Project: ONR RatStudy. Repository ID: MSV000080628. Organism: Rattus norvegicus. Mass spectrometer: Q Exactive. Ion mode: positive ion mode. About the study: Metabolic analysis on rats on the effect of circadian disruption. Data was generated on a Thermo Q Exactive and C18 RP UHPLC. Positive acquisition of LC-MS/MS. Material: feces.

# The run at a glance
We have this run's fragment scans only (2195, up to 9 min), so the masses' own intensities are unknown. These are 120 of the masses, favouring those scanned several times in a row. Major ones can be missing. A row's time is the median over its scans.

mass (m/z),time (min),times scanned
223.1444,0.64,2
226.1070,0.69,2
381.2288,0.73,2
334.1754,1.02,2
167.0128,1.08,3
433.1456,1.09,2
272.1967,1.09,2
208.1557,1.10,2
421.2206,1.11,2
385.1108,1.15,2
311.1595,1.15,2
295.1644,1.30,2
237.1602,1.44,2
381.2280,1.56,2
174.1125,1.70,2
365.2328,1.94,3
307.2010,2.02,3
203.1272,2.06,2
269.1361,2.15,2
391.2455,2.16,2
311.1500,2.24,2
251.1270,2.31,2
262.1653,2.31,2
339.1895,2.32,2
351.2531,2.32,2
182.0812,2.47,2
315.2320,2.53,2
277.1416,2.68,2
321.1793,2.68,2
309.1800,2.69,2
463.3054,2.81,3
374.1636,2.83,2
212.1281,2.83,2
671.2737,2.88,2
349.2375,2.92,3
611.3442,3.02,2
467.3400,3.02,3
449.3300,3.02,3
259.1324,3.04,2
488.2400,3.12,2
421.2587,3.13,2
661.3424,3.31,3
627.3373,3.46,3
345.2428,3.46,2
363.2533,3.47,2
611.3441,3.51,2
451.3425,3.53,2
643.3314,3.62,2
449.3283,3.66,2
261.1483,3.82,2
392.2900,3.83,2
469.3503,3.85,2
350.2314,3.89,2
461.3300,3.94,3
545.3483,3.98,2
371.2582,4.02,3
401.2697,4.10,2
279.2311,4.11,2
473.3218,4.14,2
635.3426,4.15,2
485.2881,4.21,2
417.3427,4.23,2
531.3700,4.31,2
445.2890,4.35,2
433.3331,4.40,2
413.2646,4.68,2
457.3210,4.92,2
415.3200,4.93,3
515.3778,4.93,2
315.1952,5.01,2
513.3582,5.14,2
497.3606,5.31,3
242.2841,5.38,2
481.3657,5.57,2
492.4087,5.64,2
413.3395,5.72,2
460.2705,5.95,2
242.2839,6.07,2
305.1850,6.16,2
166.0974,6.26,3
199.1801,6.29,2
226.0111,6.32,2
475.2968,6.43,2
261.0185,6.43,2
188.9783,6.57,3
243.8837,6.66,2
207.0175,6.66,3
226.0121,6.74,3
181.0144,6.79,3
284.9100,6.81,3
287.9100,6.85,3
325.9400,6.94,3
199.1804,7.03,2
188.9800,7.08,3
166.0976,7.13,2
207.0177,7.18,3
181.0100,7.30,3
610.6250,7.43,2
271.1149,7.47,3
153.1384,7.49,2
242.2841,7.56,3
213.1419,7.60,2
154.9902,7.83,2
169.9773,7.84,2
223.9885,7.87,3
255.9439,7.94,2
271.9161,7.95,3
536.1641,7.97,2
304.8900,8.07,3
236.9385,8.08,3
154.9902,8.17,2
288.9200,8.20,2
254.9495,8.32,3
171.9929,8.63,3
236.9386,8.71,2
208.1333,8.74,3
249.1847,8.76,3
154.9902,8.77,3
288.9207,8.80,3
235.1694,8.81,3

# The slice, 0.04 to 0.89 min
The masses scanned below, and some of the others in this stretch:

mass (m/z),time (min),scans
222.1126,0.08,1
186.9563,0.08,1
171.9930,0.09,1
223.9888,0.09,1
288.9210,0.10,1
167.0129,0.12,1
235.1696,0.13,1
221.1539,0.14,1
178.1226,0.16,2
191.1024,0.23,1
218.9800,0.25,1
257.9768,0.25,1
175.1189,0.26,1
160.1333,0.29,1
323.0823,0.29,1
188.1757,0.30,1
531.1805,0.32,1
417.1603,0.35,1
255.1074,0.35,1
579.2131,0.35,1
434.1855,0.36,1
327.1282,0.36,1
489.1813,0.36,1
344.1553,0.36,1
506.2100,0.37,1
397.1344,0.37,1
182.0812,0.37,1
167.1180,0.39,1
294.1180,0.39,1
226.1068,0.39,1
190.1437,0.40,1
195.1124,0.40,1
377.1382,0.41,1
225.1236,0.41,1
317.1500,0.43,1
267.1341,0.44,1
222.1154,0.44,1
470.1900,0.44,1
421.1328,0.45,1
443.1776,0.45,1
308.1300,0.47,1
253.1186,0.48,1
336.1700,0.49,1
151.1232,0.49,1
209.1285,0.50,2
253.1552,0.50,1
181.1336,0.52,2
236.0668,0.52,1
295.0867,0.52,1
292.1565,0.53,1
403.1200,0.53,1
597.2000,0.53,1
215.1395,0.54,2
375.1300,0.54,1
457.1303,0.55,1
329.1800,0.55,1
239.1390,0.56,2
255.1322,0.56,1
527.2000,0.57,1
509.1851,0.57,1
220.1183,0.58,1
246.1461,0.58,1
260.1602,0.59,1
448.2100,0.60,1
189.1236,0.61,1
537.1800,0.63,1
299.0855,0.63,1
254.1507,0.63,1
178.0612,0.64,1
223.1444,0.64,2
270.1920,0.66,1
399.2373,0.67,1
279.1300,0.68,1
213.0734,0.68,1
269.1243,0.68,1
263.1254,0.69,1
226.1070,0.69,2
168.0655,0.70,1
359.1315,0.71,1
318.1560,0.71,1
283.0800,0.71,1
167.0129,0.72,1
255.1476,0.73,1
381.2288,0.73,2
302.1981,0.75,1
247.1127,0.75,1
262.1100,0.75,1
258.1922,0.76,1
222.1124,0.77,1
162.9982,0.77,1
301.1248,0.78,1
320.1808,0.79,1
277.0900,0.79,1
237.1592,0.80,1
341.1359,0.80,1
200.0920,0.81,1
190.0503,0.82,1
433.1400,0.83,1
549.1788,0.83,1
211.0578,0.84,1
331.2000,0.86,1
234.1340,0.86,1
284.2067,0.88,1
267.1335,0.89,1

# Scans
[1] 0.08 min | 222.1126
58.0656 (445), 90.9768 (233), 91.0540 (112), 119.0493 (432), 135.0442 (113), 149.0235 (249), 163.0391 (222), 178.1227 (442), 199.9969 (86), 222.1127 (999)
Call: Ion formula C12H16NO3+; adduct and structure open. (p = 1.00).
Possible structures for C12H16NO3 [M]+ (probability): C[N+](C)(C)CC(=O)c1ccc(C(=O)O)cc1 (in silico): 9%; C[N+](C)(C)C(C(=O)O)C(=O)c1ccccc1 (in silico): 7%; other: 84%
Peaks: 222.1127 = C12H16NO3+ (precursor); 178.1227 = C11H16NO+ loss of CO2; 163.0391 = C9H7O3+ loss of C3H9N; 149.0235 = C8H5O3+ loss of C4H11N; 135.0442 = C8H7O2+ loss of C4H9NO; 119.0493 = C8H7O+ loss of C4H9NO2; 91.0540 = C7H7+ loss of C5H9NO3; 58.0656 = C3H8N+ loss of C9H8O3

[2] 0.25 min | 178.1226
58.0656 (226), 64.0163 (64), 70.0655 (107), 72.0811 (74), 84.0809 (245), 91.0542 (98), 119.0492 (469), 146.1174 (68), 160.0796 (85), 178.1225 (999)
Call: C11H16NO+; most likely C11H15NO as [M+H]+. No structure assigned. (p = 0.96).
Peaks: 178.1225 = C11H16NO+ (precursor); 119.0492 = C8H7O+ loss of C3H9N; 91.0542 = C7H7+ loss of C4H9NO; 84.0809 = C5H10N+ loss of C6H6O; 72.0811 = C4H10N+ loss of C7H6O; 70.0655 = C4H8N+ loss of C7H8O; 58.0656 = C3H8N+ loss of C8H8O

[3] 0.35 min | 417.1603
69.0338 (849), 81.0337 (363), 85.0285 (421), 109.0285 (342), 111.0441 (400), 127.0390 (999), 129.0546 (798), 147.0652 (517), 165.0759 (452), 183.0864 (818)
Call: C15H29O13+; most likely C15H28O13 as [M+H]+. No structure assigned. (p = 0.97).
Peaks: 183.0864 = C6H15O6+; 165.0759 = C6H13O5+; 147.0652 = C6H11O4+; 129.0546 = C6H9O3+; 127.0390 = C6H7O3+; 111.0441 = C6H7O2+; 109.0285 = C6H5O2+; 85.0285 = C4H5O2+; 81.0337 = C5H5O+; 69.0338 = C4H5O+

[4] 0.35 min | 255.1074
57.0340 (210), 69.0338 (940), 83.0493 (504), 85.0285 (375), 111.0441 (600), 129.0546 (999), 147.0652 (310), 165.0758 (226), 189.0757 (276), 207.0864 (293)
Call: C9H19O8+; most likely C9H18O8 as [M+H]+. No structure assigned. (p = 0.96).
Possible structures for C9H18O8 [M+H]+ (probability): O=C(CCO)OCC(O)C(O)C(O)C(O)CO (in silico): 10%; CC(O)C(=O)OCC(O)C(O)C(O)C(O)CO: 7%; CC(OCC(O)C(O)C(O)C(O)CO)C(=O)O: 4%; OCC(O)C(O)C1OC(CO)C(O)C(O)C1O: 3%; other: 76%
Peaks: 207.0864 = C8H15O6+ loss of CH4O2; 189.0757 = C8H13O5+; 165.0758 = C6H13O5+ loss of C3H6O3; 147.0652 = C6H11O4+ loss of C3H8O4; 129.0546 = C6H9O3+; 111.0441 = C6H7O2+; 85.0285 = C4H5O2+; 83.0493 = C5H7O+; 69.0338 = C4H5O+; 57.0340 = C3H5O+ loss of C6H14O7

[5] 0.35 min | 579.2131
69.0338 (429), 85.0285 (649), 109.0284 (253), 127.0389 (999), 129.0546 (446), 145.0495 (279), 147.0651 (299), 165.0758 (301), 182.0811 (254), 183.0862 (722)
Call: C21H39O18+; most likely C21H38O18 as [M+H]+. No structure assigned. (p = 0.94).
Peaks: 183.0862 = C6H15O6+; 165.0758 = C6H13O5+; 147.0651 = C6H11O4+; 145.0495 = C6H9O4+; 129.0546 = C6H9O3+; 127.0389 = C6H7O3+; 109.0284 = C6H5O2+; 85.0285 = C4H5O2+; 69.0338 = C4H5O+

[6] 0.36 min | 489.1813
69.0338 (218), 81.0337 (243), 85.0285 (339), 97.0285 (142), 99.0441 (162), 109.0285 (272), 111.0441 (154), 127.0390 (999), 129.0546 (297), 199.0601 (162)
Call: C18H33O15+; most likely C18H32O15 as [M+H]+. No structure assigned. (p = 0.95).
Peaks: 199.0601 = C9H11O5+; 129.0546 = C6H9O3+; 127.0390 = C6H7O3+; 111.0441 = C6H7O2+; 109.0285 = C6H5O2+; 99.0441 = C5H7O2+; 97.0285 = C5H5O2+; 85.0285 = C4H5O2+; 81.0337 = C5H5O+; 69.0338 = C4H5O+

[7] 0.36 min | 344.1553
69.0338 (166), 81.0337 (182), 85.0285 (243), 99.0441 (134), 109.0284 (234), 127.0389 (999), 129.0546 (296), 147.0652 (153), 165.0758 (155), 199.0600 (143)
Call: C12H26NO10+; most likely C12H22O10 as [M+NH4]+. No structure assigned. (p = 0.98).
Peaks: 199.0600 = C9H11O5+; 165.0758 = C6H13O5+ loss of C6H13NO5; 147.0652 = C6H11O4+ loss of C6H15NO6; 129.0546 = C6H9O3+; 127.0389 = C6H7O3+; 109.0284 = C6H5O2+; 99.0441 = C5H7O2+; 85.0285 = C4H5O2+; 81.0337 = C5H5O+; 69.0338 = C4H5O+

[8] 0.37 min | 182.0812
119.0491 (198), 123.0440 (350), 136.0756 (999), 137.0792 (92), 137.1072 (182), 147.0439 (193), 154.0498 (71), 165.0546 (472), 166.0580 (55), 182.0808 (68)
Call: Neutral formula C9H11NO3 ([M+H]+); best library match Tyrosine, SMILES NC(Cc1ccc(O)cc1)C(=O)O.
Peaks: 182.0808 = C9H12NO3+ (precursor); 165.0546 = C9H9O3+ loss of NH3; 147.0439 = C9H7O2+ loss of H2O + NH3; 136.0756 = C8H10NO+ loss of CH2O2; 123.0440 = C7H7O2+ loss of C2H5NO; 119.0491 = C8H7O+ loss of CH5NO2

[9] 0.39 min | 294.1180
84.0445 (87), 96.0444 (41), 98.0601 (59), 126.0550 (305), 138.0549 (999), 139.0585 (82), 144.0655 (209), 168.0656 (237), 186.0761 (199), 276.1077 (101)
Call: C11H19NO8, seen as [M+H]+. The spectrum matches N-Acetylmuramic Acid, OC(=O)C(C)OC1C(O)C(CO)OC(O)C1NC(C)=O (MSI level 2).
Peaks: 276.1077 = C11H18NO7+ loss of H2O; 186.0761 = C8H12NO4+ loss of C3H8O4; 168.0656 = C8H10NO3+; 144.0655 = C6H10NO3+ loss of C5H10O5; 138.0549 = C7H8NO2+; 126.0550 = C6H8NO2+ loss of C5H12O6; 98.0601 = C5H8NO+ loss of C6H12O7; 96.0444 = C5H6NO+ loss of C6H14O7; 84.0445 = C4H6NO+

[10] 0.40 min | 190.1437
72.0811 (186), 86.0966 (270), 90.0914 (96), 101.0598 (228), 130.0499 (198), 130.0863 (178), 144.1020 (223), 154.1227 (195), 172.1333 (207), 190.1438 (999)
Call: C9H20NO3+; most likely C9H19NO3 as [M+H]+. No structure assigned. (p = 0.97).
Possible structures for C9H19NO3 [M+H]+ (probability): CC(O)C(C)NCCCCC(=O)O (in silico): 8%; 5-(4-hydroxybutylamino)pentanoic acid, O=C(O)CCCCNCCCCO: 7%; other: 85%
Peaks: 190.1438 = C9H20NO3+ (precursor); 172.1333 = C9H18NO2+ loss of H2O; 154.1227 = C9H16NO+ loss of 2 H2O; 144.1020 = C7H14NO2+ loss of C2H6O; 130.0863 = C6H12NO2+ loss of C3H8O; 101.0598 = C5H9O2+ loss of C4H11NO; 90.0914 = C4H12NO+ loss of C5H8O2; 86.0966 = C5H12N+ loss of C4H8O3; 72.0811 = C4H10N+ loss of C5H10O3

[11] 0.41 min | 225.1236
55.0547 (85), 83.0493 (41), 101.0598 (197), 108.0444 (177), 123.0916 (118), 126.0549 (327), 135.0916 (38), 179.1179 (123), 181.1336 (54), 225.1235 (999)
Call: C11H17N2O3+; most likely C11H16N2O3 as [M+H]+. No structure assigned. (p = 0.75).
Peaks: 225.1235 = C11H17N2O3+ (precursor); 181.1336 = C10H17N2O+ loss of CO2; 179.1179 = C10H15N2O+ loss of CH2O2; 135.0916 = C8H11N2+ loss of C3H6O3; 126.0549 = C6H8NO2+ loss of C5H9NO; 123.0916 = C7H11N2+ loss of C4H6O3; 108.0444 = C6H6NO+ loss of C5H11NO2; 101.0598 = C5H9O2+ loss of C6H8N2O; 83.0493 = C5H7O+ loss of C6H10N2O2; 55.0547 = C4H7+ loss of C7H10N2O3

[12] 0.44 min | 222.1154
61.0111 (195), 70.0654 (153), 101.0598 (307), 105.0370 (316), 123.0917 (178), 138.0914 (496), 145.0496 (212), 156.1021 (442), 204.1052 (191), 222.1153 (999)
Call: C9H20NO3S+; most likely C9H19NO3S as [M+H]+. No structure assigned. (p = 0.94).
Peaks: 222.1153 = C9H20NO3S+ (precursor); 204.1052 = C9H18NO2S+ loss of H2O; 156.1021 = C8H14NO2+; 138.0914 = C8H12NO+; 105.0370 = C4H9OS+ loss of C5H11NO2; 101.0598 = C5H9O2+ loss of C4H11NOS; 70.0654 = C4H8N+ loss of C5H12O3S; 61.0111 = C2H5S+ loss of C7H15NO3

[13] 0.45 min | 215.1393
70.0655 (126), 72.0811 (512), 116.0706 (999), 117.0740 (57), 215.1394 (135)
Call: Neutral formula C10H18N2O3 ([M+H]+); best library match Valylproline, SMILES CC(C)C(N)C(=O)N1CCCC1C(=O)O.
Peaks: 215.1394 = C10H19N2O3+ (precursor); 116.0706 = C5H10NO2+ (*N1CCCC1C(=O)O); 72.0811 = C4H10N+ valine immonium; 70.0655 = C4H8N+ pyrrolinium (proline/pyrrolidine immonium)

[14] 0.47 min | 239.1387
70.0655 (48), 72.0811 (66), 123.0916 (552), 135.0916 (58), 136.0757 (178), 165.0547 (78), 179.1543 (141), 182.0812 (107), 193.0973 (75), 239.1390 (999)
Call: Ion formula C12H19N2O3+; adduct and structure open. (p = 0.94).
Peaks: 239.1390 = C12H19N2O3+ (precursor); 193.0973 = C10H13N2O2+ loss of C2H6O; 182.0812 = C9H12NO3+ loss of C3H7N; 165.0547 = C9H9O3+ loss of C3H10N2; 136.0757 = C8H10NO+ loss of C4H9NO2; 135.0916 = C8H11N2+ loss of C4H8O3; 123.0916 = C7H11N2+ loss of C5H8O3; 72.0811 = C4H10N+ loss of C8H9NO3; 70.0655 = C4H8N+ loss of C8H11NO3

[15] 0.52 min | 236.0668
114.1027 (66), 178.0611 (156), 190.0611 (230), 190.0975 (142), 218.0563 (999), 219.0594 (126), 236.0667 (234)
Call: C10H10N3O4+; most likely C10H9N3O4 as [M+H]+. No structure assigned. (p = 0.93).
Peaks: 236.0667 = C10H10N3O4+ (precursor); 218.0563 = C10H8N3O3+ loss of H2O; 190.0611 = C9H8N3O2+ loss of CH2O2; 178.0611 = C8H8N3O2+ loss of C2H2O2

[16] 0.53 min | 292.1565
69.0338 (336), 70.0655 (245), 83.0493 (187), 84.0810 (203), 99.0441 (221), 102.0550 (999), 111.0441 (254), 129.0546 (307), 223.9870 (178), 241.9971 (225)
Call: Small ions: 102.0550 C4H8NO2+, 84.0810 C5H10N+, 70.0655 C4H8N+. Often a marker: 84.0810 (lysine or pipecolate immonium), 70.0655 (proline immonium); isomers are possible. Candidate ion formulas, none certain: C13H26NO4S+, score 0.28. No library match.

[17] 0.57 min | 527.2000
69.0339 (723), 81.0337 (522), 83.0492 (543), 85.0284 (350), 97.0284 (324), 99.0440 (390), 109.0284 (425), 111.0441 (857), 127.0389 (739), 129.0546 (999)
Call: Small ions: 85.0284 C4H5O2+. No confident formula. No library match.

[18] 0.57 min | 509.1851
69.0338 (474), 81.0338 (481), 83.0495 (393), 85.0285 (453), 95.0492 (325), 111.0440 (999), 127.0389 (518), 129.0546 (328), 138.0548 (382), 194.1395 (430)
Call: C21H33O14+; most likely C21H32O14 as [M+H]+. No structure assigned. Another ion of the same compound would help confirm this. (p = 0.77).
Peaks: 129.0546 = C6H9O3+; 127.0389 = C6H7O3+; 111.0440 = C6H7O2+; 95.0492 = C6H7O+; 85.0285 = C4H5O2+; 83.0495 = C5H7O+; 81.0338 = C5H5O+; 69.0338 = C4H5O+

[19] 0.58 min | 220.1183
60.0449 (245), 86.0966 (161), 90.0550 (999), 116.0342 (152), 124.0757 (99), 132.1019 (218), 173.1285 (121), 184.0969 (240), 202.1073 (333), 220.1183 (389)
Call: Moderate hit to pantothenic acid, CC(C)(CO)C(O)C(=O)NCCC(=O)O; C9H17NO5 as [M+H]+. The formula is firmer than the structure.
Peaks: 220.1183 = C9H18NO5+ (precursor); 202.1073 = C9H16NO4+ loss of H2O; 184.0969 = C9H14NO3+ loss of 2 H2O; 124.0757 = C7H10NO+; 116.0342 = C4H6NO3+ loss of C5H12O2; 90.0550 = C3H8NO2+ loss of C6H10O3; 86.0966 = C5H12N+ loss of C4H6O5

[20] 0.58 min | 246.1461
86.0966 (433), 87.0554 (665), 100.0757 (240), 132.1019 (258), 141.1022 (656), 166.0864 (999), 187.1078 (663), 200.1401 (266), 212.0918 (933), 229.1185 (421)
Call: Ion formula C10H20N3O4+; adduct and structure open. (p = 1.00).
Peaks: 229.1185 = C10H17N2O4+ loss of NH3; 200.1401 = C9H18N3O2+ loss of CH2O2; 187.1078 = C8H15N2O3+ loss of C2H5NO; 166.0864 = C9H12NO2+; 141.1022 = C7H13N2O+ loss of C3H7NO3; 132.1019 = C6H14NO2+ loss of C4H6N2O2; 100.0757 = C5H10NO+ loss of C5H10N2O3; 87.0554 = C3H7N2O+ loss of C7H13NO3; 86.0966 = C5H12N+ loss of C5H8N2O4

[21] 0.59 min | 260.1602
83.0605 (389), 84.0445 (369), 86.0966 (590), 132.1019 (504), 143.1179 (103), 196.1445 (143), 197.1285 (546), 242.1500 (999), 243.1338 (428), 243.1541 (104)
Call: C11H22N3O4+; most likely C11H21N3O4 as [M+H]+. No structure assigned. (p = 0.99). Class: Carboxylic acids and derivatives.
Possible structures for C11H21N3O4 [M+H]+ (probability): Gln-Ile, CCC(C)C(NC(=O)C(N)CCC(N)=O)C(=O)O: 10%; Gln-Leu, CC(C)CC(NC(=O)C(N)CCC(N)=O)C(=O)O: 6%; other: 84%
Peaks: 243.1338 = C11H19N2O4+ loss of NH3; 242.1500 = C11H20N3O3+ loss of H2O; 197.1285 = C10H17N2O2+ loss of CH5NO2; 196.1445 = C10H18N3O+ loss of CH2O2 + H2O; 143.1179 = C7H15N2O+ loss of C4H7NO3; 132.1019 = C6H14NO2+ loss of C5H8N2O2; 86.0966 = C5H12N+ loss of C6H10N2O4; 84.0445 = C4H6NO+ loss of C7H16N2O3; 83.0605 = C4H7N2+ loss of C7H15NO4

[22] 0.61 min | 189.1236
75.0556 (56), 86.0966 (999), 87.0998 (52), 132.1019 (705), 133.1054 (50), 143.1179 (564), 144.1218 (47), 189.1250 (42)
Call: C8H17N2O3+; most likely C8H16N2O3 as [M+H]+. No structure assigned. (p = 0.97).
Possible structures for C8H16N2O3 [M+H]+ (probability): Gly-Ile, CCC(C)C(NC(=O)CN)C(=O)O: 15%; Gly-Leu, CC(C)CC(NC(=O)CN)C(=O)O: 12%; other: 73%
Peaks: 189.1250 = C8H17N2O3+ (precursor); 143.1179 = C7H15N2O+ loss of CH2O2; 132.1019 = C6H14NO2+ loss of C2H3NO; 86.0966 = C5H12N+ loss of C3H5NO3; 75.0556 = C2H7N2O+ loss of C6H10O2

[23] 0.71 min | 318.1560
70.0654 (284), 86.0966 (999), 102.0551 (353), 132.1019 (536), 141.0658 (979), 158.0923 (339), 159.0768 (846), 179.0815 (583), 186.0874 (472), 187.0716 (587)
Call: Small ions: 102.0551 C4H8NO2+, 86.0966 C5H12N+, 70.0654 C4H8N+. Often a marker: 86.0966 (leucine or isoleucine immonium), 70.0654 (proline immonium); isomers are possible. No confident formula. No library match.

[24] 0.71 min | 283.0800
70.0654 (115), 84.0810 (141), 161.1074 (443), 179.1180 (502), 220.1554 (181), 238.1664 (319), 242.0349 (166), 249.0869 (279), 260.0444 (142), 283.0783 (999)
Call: Tentative composition C16H12NO4+. What was isolated is the M+1 isotope of that ion.

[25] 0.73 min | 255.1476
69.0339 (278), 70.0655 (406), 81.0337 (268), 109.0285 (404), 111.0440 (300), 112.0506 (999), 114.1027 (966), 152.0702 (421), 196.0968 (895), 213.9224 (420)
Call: Small ions: 70.0655 C4H8N+, 69.0339 C4H5O+. Often a marker: 70.0655 (proline immonium); isomers are possible. No confident formula. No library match.

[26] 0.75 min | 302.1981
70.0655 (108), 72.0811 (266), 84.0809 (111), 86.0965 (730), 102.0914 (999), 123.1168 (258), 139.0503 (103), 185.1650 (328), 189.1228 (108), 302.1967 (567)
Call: C15H28NO5+; most likely C15H27NO5 as [M+H]+. No structure assigned. A better scan would help confirm this. (p = 0.72).
Possible structures for C15H27NO5 [M+H]+ (probability): CC1(C)CC(OC(=O)CCC(=O)O)CC(C)(C)N1CCO: 46%; CC1(C)CC(O)CC(C)(C)N1CCOC(=O)CCC(=O)O: 3%; CCON1C(C)(C)CC(OC(=O)CCC(=O)O)CC1(C)C: 3%; other: 48%
Peaks: 302.1967 = C15H28NO5+ (precursor); 123.1168 = C9H15+ loss of C6H13NO5; 102.0914 = C5H12NO+; 86.0965 = C5H12N+; 84.0809 = C5H10N+; 72.0811 = C4H10N+; 70.0655 = C4H8N+

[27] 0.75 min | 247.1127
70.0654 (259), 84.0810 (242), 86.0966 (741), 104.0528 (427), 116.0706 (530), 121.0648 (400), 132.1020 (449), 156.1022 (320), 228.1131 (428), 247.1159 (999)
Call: Small ions: 116.0706 C5H10NO2+, 86.0966 C5H12N+, 84.0810 C5H10N+, 70.0654 C4H8N+. Often a marker: 86.0966 (leucine or isoleucine immonium), 84.0810 (lysine or pipecolate immonium), 70.0654 (proline immonium); isomers are possible. No confident formula. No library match.

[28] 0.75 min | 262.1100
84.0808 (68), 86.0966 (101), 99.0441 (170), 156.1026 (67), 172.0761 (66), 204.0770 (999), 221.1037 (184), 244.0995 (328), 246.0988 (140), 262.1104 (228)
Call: Neutral losses: H2O to 244.0995. Small ions: 156.1026 C8H14NO2+, 86.0966 C5H12N+, 84.0808 C5H10N+. No confident formula. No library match.

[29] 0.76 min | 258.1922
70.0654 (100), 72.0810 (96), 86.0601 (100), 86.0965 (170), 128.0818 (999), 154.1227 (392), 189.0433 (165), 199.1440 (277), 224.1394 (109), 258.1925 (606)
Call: C11H24N5O2+; most likely C11H23N5O2 as [M+H]+. No structure assigned. (p = 0.92).
Possible structures for C11H23N5O2 [M+H]+ (probability): CC(C)CC(NC(=O)CCCN=C(N)N)C(N)=O (in silico): 8%; CCC(C)C(NC(=O)CCCN=C(N)N)C(N)=O (in silico): 7%; other: 85%
Peaks: 258.1925 = C11H24N5O2+ (precursor); 199.1440 = C10H19N2O2+ loss of CH5N3; 154.1227 = C9H16NO+ loss of C2H8N4O; 128.0818 = C5H10N3O+ loss of C6H14N2O; 86.0965 = C5H12N+ loss of C6H12N4O2; 86.0601 = C4H8NO+ loss of C7H16N4O; 72.0810 = C4H10N+ loss of C7H14N4O2; 70.0654 = C4H8N+ loss of C7H16N4O2

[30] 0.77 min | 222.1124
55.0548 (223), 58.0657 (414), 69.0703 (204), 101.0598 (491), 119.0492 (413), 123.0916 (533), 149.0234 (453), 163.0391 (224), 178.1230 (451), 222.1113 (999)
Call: C12H16NO3+; most likely C12H15NO3 as [M+H]+. No structure assigned. (p = 0.83).
Peaks: 222.1113 = C12H16NO3+ (precursor); 178.1230 = C11H16NO+ loss of CO2; 163.0391 = C9H7O3+ loss of C3H9N; 149.0234 = C8H5O3+ loss of C4H11N; 119.0492 = C8H7O+ loss of C4H9NO2; 101.0598 = C5H9O2+ loss of C7H7NO; 69.0703 = C5H9+ loss of C7H7NO3; 58.0657 = C3H8N+ loss of C9H8O3; 55.0548 = C4H7+ loss of C8H9NO3

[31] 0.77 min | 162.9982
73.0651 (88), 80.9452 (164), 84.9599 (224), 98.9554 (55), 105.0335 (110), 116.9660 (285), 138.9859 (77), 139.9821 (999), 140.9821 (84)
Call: Likely inorganic or metal-containing ion. (p = 0.80)

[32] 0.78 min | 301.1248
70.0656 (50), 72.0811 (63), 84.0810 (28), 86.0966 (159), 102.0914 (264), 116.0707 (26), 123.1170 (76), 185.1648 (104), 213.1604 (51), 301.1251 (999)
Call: Small ions: 123.1170 C9H15+, 86.0966 C5H12N+, 84.0810 C5H10N+, 72.0811 C4H10N+, 70.0656 C4H8N+. Often a marker: 86.0966 (leucine or isoleucine immonium), 70.0656 (proline immonium); isomers are possible. No confident formula. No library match.

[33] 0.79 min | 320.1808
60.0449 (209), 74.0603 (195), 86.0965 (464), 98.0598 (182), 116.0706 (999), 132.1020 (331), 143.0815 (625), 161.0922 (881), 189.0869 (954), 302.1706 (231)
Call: C13H26N3O6+; most likely C13H25N3O6 as [M+H]+. No structure assigned. (p = 0.97).
Possible structures for C13H25N3O6 [M+H]+ (probability): Ser-Thr-Ile, CCC(C)C(NC(=O)C(NC(=O)C(N)CO)C(C)O)C(=O)O: 10%; Ser-Thr-Leu, CC(C)CC(NC(=O)C(NC(=O)C(N)CO)C(C)O)C(=O)O: 10%; other: 80%
Peaks: 302.1706 = C13H24N3O5+ loss of H2O; 189.0869 = C7H13N2O4+ loss of C6H13NO2; 161.0922 = C6H13N2O3+ loss of C7H13NO3; 143.0815 = C6H11N2O2+ loss of C7H15NO4; 132.1020 = C6H14NO2+ loss of C7H12N2O4; 116.0706 = C5H10NO2+; 98.0598 = C5H8NO+; 86.0965 = C5H12N+; 74.0603 = C3H8NO+; 60.0449 = C2H6NO+

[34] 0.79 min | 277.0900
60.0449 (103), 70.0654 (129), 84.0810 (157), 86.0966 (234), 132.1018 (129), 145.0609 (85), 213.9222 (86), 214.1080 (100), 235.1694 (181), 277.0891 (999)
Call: Small ions: 86.0966 C5H12N+, 84.0810 C5H10N+, 70.0654 C4H8N+, 60.0449 C2H6NO+. Often a marker: 86.0966 (leucine or isoleucine immonium), 84.0810 (lysine or pipecolate immonium), 70.0654 (proline immonium); isomers are possible. No confident formula. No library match.

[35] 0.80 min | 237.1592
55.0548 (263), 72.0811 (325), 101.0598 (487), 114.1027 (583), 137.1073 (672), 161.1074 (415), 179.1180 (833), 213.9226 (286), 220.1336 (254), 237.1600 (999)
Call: C13H21N2O2+; most likely C13H20N2O2 as [M+H]+. No structure assigned. (p = 0.73).
Peaks: 237.1600 = C13H21N2O2+ (precursor); 220.1336 = C13H18NO2+ loss of NH3; 179.1180 = C10H15N2O+ loss of C3H6O; 161.1074 = C10H13N2+ loss of C3H8O2; 137.1073 = C8H13N2+ loss of C5H8O2; 101.0598 = C5H9O2+ loss of C8H12N2; 72.0811 = C4H10N+ loss of C9H11NO2; 55.0548 = C4H7+ loss of C9H14N2O2

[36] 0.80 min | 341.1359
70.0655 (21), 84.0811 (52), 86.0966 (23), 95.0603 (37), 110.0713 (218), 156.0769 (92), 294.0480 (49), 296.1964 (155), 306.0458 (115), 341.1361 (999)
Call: Small ions: 95.0603 C5H7N2+, 86.0966 C5H12N+, 84.0811 C5H10N+, 70.0655 C4H8N+. Often a marker: 84.0811 (lysine or pipecolate immonium); isomers are possible. No confident formula. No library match.

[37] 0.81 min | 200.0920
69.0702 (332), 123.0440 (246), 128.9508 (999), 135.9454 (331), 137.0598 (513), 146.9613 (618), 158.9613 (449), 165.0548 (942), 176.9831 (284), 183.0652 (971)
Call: Ion formula C9H14NO4+; adduct and structure open.

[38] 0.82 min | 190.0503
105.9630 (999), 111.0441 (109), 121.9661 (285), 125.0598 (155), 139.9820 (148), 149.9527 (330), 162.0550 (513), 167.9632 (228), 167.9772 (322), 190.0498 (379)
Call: Ion formula C10H8NO3+; adduct and structure open. A better scan would help confirm this. Much of the strong signal is not assigned to this ion.

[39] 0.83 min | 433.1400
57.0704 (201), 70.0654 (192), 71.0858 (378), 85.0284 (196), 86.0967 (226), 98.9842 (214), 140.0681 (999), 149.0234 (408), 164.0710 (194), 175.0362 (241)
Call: Small ions: 86.0967 C5H12N+, 85.0284 C4H5O2+, 71.0858 C5H11+, 70.0654 C4H8N+, 57.0704 C4H9+. Often a marker: 86.0967 (leucine or isoleucine immonium), 70.0654 (proline immonium); isomers are possible. No confident formula. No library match.

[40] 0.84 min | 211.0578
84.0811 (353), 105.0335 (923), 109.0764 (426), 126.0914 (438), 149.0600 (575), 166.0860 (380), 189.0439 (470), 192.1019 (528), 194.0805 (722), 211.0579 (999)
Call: No confident formula. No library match.

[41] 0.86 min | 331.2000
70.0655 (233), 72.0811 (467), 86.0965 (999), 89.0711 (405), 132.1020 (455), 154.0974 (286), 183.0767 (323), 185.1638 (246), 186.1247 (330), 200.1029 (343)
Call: C14H27N4O5+; most likely C14H26N4O5 as [M+H]+. No structure assigned. (p = 0.97).
Peaks: 200.1029 = C8H14N3O3+ loss of C6H13NO2; 186.1247 = C8H16N3O2+ loss of C6H11NO3; 185.1638 = C10H21N2O+ loss of C4H6N2O4; 183.0767 = C8H11N2O3+ loss of C6H16N2O2; 154.0974 = C7H12N3O+ loss of C7H15NO4; 132.1020 = C6H14NO2+ loss of C8H13N3O3; 89.0711 = C3H9N2O+; 86.0965 = C5H12N+; 72.0811 = C4H10N+; 70.0655 = C4H8N+

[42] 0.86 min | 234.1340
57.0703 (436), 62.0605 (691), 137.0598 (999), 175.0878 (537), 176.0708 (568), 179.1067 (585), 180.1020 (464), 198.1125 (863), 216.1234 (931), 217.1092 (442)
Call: C10H20NO5+; most likely C10H19NO5 as [M+H]+. No structure assigned. (p = 0.94).
Peaks: 216.1234 = C10H18NO4+ loss of H2O; 198.1125 = C10H16NO3+ loss of 2 H2O; 180.1020 = C10H14NO2+ loss of 3 H2O; 137.0598 = C8H9O2+; 62.0605 = C2H8NO+ loss of C8H12O4; 57.0703 = C4H9+ loss of C6H11NO5

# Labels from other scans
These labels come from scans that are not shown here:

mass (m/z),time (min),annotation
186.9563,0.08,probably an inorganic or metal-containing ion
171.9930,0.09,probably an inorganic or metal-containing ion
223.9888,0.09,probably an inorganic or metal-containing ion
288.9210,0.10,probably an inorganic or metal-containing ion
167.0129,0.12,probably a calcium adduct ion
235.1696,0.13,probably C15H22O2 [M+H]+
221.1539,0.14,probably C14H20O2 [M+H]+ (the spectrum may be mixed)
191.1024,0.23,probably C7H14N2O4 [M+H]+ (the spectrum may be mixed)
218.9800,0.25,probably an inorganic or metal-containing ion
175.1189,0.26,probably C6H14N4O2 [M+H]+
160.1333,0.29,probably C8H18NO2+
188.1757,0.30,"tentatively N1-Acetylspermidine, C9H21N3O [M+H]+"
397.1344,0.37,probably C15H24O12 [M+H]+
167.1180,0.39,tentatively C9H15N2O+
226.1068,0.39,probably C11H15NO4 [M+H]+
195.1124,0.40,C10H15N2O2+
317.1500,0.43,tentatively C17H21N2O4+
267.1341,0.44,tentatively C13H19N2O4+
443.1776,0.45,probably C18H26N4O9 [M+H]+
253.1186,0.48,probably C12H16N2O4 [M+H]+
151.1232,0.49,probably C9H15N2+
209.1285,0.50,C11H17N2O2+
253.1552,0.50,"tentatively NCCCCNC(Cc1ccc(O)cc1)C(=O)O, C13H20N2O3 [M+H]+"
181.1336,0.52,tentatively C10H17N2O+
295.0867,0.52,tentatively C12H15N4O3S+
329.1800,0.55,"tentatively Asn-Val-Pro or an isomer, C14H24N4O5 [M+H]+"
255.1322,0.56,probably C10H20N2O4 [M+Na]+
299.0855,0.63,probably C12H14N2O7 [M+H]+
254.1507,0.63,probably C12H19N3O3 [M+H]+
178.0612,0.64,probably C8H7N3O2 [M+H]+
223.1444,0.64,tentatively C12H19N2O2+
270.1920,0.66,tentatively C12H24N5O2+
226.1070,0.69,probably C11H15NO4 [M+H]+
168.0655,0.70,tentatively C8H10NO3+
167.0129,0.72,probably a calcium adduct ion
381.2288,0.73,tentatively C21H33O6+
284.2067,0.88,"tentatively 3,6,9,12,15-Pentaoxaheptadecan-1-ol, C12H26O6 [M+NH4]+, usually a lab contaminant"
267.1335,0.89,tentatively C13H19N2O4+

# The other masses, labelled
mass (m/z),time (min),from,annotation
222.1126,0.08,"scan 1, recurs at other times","C12H16NO3+ (perhaps background, or a peak's tail)"
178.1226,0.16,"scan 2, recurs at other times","probably C11H15NO [M+H]+ (perhaps background, or a peak's tail)"
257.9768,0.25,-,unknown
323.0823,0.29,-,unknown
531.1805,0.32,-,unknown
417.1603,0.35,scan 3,probably C15H28O13 [M+H]+
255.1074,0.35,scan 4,probably C9H18O8 [M+H]+
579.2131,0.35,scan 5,probably C21H38O18 [M+H]+
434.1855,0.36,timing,probably [M+NH4]+ of the molecule that gives 417.1603 (C15H28O13)
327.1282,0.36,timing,probably [M+H]+ of the molecule that gives 344.1553 (C12H22O10)
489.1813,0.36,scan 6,probably C18H32O15 [M+H]+
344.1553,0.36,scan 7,probably C12H22O10 [M+NH4]+
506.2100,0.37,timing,probably [M+NH4]+ of the molecule that gives 489.1813 (C18H32O15)
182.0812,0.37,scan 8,"putatively Tyrosine, C9H11NO3 [M+H]+"
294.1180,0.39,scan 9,"putatively N-Acetylmuramic Acid, C11H19NO8 [M+H]+"
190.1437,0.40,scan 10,probably C9H19NO3 [M+H]+
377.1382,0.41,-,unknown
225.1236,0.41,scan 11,probably C11H16N2O3 [M+H]+
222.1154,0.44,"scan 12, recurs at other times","probably C9H19NO3S [M+H]+ (perhaps background, or a peak's tail)"
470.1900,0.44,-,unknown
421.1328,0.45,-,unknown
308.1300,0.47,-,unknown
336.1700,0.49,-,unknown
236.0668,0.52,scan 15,probably C10H9N3O4 [M+H]+
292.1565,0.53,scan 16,unknown
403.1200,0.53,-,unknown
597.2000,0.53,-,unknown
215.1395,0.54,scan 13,"putatively Valylproline, C10H18N2O3 [M+H]+"
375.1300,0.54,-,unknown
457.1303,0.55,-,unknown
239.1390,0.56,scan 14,C12H19N2O3+
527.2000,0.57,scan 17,unknown
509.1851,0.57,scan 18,probably C21H32O14 [M+H]+
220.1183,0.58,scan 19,"tentatively pantothenic acid or an isomer, C9H17NO5 [M+H]+"
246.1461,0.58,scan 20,C10H20N3O4+
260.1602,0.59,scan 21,probably C11H21N3O4 [M+H]+
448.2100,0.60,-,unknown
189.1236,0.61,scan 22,probably C8H16N2O3 [M+H]+
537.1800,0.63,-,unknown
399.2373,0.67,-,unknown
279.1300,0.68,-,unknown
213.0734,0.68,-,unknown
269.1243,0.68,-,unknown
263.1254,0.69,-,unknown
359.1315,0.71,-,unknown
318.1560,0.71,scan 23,unknown
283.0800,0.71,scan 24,perhaps an isotope peak of C16H12NO4+
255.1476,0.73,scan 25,unknown
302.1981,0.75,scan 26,probably C15H27NO5 [M+H]+
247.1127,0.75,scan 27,unknown
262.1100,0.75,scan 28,unknown
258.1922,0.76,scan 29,probably C11H23N5O2 [M+H]+
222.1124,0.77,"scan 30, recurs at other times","probably C12H15NO3 [M+H]+ (perhaps background, or a peak's tail)"
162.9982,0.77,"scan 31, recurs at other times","probably an inorganic or metal-containing ion (perhaps background, or a peak's tail)"
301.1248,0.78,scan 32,unknown
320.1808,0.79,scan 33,probably C13H25N3O6 [M+H]+
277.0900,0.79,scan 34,unknown
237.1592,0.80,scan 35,probably C13H20N2O2 [M+H]+
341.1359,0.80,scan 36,unknown
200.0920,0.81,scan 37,probably C9H14NO4+
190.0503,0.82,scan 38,probably C10H8NO3+ (the spectrum may be mixed)
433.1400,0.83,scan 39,unknown
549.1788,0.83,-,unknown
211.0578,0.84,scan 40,unknown
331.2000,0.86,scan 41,probably C14H26N4O5 [M+H]+
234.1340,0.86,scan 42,probably C10H19NO5 [M+H]+

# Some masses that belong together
- At 0.35 min, 2 masses probably come from one molecule, C15H28O13: 417.1603 [M+H]+ and 434.1855 [M+NH4]+.
- At 0.36 min, 2 masses probably come from one molecule, C18H32O15: 489.1813 [M+H]+ and 506.2100 [M+NH4]+.
- At 0.36 min, 2 masses probably come from one molecule, C12H22O10: 344.1553 [M+NH4]+ and 327.1282 [M+H]+.